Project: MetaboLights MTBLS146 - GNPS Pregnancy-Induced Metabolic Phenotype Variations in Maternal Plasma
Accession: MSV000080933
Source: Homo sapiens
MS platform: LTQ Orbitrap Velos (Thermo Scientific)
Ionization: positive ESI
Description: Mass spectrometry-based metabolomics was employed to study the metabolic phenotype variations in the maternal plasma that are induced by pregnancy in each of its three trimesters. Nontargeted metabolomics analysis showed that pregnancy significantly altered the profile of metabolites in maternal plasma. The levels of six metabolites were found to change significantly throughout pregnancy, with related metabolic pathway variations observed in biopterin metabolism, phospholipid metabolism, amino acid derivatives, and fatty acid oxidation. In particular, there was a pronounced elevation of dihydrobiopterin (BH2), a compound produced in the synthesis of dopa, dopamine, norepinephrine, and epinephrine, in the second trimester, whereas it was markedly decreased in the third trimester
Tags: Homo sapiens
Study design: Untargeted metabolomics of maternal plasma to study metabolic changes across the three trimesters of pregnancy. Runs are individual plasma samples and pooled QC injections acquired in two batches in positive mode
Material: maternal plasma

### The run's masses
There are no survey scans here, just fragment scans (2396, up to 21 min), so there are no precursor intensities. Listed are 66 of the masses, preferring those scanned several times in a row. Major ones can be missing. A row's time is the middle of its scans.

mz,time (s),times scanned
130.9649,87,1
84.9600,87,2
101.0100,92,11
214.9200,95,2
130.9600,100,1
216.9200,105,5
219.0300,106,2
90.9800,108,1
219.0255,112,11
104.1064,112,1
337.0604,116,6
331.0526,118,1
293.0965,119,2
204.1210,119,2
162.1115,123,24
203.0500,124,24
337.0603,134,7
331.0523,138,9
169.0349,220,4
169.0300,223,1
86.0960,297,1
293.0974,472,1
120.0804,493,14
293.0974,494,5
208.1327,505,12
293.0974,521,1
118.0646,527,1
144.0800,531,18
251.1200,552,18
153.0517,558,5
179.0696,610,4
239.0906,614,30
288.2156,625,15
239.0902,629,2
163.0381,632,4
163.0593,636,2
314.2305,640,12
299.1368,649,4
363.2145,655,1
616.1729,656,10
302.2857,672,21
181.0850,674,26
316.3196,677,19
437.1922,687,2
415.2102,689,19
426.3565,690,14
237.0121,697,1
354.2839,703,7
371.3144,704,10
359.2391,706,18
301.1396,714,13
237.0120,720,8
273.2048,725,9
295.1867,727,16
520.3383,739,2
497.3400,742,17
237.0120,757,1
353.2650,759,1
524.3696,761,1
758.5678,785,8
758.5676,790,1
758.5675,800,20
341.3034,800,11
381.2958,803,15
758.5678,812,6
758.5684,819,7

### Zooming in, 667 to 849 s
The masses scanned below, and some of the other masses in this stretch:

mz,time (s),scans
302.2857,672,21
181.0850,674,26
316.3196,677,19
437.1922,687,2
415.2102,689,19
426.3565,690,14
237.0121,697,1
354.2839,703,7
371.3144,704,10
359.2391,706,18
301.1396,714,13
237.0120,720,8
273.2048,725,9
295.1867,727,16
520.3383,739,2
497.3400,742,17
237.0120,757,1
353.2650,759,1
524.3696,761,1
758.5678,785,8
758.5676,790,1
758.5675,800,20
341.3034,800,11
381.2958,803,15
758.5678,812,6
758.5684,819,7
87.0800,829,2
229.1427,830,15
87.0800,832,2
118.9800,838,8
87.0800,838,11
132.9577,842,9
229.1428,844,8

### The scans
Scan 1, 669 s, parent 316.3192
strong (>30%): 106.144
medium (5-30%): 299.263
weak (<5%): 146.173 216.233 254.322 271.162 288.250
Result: Best ion formula, uncertain: C19H42NO2+. A better scan would help confirm this. Some main peaks are unassigned, so the spectrum may be mixed.

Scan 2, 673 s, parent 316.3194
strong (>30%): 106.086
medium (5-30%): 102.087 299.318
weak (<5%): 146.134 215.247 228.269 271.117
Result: Best ion formula, uncertain: C19H42NO2+.

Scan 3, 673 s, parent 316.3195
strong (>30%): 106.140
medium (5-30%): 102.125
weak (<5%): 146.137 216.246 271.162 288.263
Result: Best ion formula, uncertain: C19H42NO2+. A better scan would help confirm this. Some main peaks are unassigned, so the spectrum may be mixed.

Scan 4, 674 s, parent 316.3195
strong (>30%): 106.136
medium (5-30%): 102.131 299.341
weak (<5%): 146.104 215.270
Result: Best ion formula, uncertain: C19H42NO2+. A better scan would help confirm this. Some main peaks are unassigned, so the spectrum may be mixed.

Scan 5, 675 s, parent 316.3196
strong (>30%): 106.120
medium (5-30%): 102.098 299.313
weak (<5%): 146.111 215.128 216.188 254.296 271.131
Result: Best ion formula, uncertain: C19H42NO2+. A better scan would help confirm this. Some main peaks are unassigned, so the spectrum may be mixed.

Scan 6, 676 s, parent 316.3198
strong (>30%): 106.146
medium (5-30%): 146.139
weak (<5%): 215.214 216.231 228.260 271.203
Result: Best ion formula, uncertain: C19H42NO2+. A better scan would help confirm this. Some main peaks are unassigned, so the spectrum may be mixed.

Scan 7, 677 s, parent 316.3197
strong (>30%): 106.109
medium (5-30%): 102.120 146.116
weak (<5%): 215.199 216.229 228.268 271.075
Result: Best ion formula, uncertain: C19H42NO2+. A better scan would help confirm this. Some main peaks are unassigned, so the spectrum may be mixed.

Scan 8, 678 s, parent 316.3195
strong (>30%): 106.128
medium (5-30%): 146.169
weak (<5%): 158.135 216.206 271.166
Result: Best ion formula, uncertain: C19H42NO2+. A better scan would help confirm this. Some main peaks are unassigned, so the spectrum may be mixed.

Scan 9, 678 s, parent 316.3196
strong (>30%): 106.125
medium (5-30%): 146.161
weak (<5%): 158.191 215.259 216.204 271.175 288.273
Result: Best ion formula, uncertain: C19H42NO2+. A better scan would help confirm this. Some main peaks are unassigned, so the spectrum may be mixed.

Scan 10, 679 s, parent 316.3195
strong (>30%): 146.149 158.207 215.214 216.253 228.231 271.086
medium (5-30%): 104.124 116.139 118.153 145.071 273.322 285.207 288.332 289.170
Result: Best ion formula, uncertain: C19H42NO2+. A better scan would help confirm this. Some main peaks are unassigned, so the spectrum may be mixed.

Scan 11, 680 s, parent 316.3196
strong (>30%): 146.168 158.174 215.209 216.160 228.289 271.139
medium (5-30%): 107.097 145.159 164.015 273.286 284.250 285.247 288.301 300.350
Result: Best ion formula, uncertain: C19H42NO2+. A better scan would help confirm this. Some main peaks are unassigned, so the spectrum may be mixed.

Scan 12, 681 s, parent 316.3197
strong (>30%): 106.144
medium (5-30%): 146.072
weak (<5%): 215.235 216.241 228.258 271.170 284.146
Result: Best ion formula, uncertain: C19H42NO2+. A better scan would help confirm this. Some main peaks are unassigned, so the spectrum may be mixed.

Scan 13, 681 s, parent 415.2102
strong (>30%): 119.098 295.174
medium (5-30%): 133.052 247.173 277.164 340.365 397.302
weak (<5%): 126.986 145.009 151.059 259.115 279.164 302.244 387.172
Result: Best ion formula, uncertain: C22H32NaO6+. A better scan would help confirm this. Some main peaks are unassigned, so the spectrum may be mixed.

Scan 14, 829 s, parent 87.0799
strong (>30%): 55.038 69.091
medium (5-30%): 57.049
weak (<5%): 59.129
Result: The ion is C5H11O+. A better scan would help confirm this. Some main peaks are unassigned, so the spectrum may be mixed.

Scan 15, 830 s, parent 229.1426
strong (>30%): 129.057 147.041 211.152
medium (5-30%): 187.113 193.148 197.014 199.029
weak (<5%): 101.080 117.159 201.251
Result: Best ion formula, uncertain: C12H21O4+. A better scan would help confirm this. Some main peaks are unassigned, so the spectrum may be mixed.

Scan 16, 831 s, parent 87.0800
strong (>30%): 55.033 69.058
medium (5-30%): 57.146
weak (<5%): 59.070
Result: Best ion formula, uncertain: C5H11O+. A better scan would help confirm this. Some main peaks are unassigned, so the spectrum may be mixed.

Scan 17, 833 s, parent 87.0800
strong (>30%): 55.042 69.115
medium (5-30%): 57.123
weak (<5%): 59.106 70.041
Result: Best ion formula, uncertain: C5H11O+. A better scan would help confirm this. Some main peaks are unassigned, so the spectrum may be mixed.

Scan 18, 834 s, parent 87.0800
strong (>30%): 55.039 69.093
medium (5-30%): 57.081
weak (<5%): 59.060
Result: The ion is C5H11O+. A better scan would help confirm this. Some main peaks are unassigned, so the spectrum may be mixed.

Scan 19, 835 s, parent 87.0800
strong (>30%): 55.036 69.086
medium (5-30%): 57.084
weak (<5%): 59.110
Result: Best ion formula, uncertain: C5H11O+. A better scan would help confirm this. Some main peaks are unassigned, so the spectrum may be mixed.

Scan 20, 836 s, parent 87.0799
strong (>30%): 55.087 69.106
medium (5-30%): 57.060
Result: Best ion formula, uncertain: C5H11O+. A better scan would help confirm this. Some main peaks are unassigned, so the spectrum may be mixed.

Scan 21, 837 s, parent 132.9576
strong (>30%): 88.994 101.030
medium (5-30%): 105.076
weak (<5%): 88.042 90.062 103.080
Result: Likely inorganic or metal-containing ion. A better scan would help confirm this.

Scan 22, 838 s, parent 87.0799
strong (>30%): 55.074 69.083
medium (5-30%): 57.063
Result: Best ion formula, uncertain: C5H11O+. A better scan would help confirm this. Some main peaks are unassigned, so the spectrum may be mixed.

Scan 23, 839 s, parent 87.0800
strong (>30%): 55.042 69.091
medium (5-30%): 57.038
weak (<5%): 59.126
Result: The ion is C5H11O+. A better scan would help confirm this. Some main peaks are unassigned, so the spectrum may be mixed.

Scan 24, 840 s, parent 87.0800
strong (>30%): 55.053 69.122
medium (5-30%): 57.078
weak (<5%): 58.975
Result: The ion is C5H11O+. A better scan would help confirm this. Some main peaks are unassigned, so the spectrum may be mixed.

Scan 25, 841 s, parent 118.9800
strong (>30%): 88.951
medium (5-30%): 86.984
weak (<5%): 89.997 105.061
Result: Likely inorganic or metal-containing ion. A better scan would help confirm this.

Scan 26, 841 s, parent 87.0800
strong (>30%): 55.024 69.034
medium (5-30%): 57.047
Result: Best ion formula, uncertain: C5H11O+. A better scan would help confirm this. Some main peaks are unassigned, so the spectrum may be mixed.

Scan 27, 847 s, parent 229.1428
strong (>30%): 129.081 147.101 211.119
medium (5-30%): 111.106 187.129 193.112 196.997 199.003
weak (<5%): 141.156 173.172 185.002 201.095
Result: Best ion formula, uncertain: C12H21O4+. A better scan would help confirm this. Some main peaks are unassigned, so the spectrum may be mixed.

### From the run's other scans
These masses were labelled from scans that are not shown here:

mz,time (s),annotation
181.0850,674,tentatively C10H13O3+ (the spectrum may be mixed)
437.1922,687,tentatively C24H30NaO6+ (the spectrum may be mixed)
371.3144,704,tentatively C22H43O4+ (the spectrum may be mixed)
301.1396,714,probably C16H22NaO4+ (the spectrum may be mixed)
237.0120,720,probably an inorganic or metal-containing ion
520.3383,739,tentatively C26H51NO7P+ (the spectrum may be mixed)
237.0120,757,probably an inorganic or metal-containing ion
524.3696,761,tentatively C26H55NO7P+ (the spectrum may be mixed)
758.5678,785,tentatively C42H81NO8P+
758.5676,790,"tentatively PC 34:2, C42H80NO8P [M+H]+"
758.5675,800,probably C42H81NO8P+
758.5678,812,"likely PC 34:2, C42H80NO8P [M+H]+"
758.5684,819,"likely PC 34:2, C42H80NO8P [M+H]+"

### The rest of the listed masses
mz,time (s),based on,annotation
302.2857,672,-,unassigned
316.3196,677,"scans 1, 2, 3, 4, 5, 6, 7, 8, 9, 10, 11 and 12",tentatively C19H42NO2+ (the spectrum may be mixed)
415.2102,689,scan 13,tentatively C22H32NaO6+ (the spectrum may be mixed)
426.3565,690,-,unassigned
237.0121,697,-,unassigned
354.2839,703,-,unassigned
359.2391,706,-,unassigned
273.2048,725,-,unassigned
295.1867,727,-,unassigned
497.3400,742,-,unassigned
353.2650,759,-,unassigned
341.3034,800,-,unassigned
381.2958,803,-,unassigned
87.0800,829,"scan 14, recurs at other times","probably C5H11O+ (the spectrum may be mixed) (perhaps background, or a peak's tail)"
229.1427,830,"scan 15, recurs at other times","tentatively C12H21O4+ (the spectrum may be mixed) (perhaps background, or a peak's tail)"
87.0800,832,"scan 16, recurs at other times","tentatively C5H11O+ (the spectrum may be mixed) (perhaps background, or a peak's tail)"
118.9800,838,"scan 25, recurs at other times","probably an inorganic or metal-containing ion (perhaps background, or a peak's tail)"
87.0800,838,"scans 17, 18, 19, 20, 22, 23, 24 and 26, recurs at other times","tentatively C5H11O+ (the spectrum may be mixed) (perhaps background, or a peak's tail)"
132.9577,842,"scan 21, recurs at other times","probably an inorganic or metal-containing ion (perhaps background, or a peak's tail)"
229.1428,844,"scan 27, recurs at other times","tentatively C12H21O4+ (the spectrum may be mixed) (perhaps background, or a peak's tail)"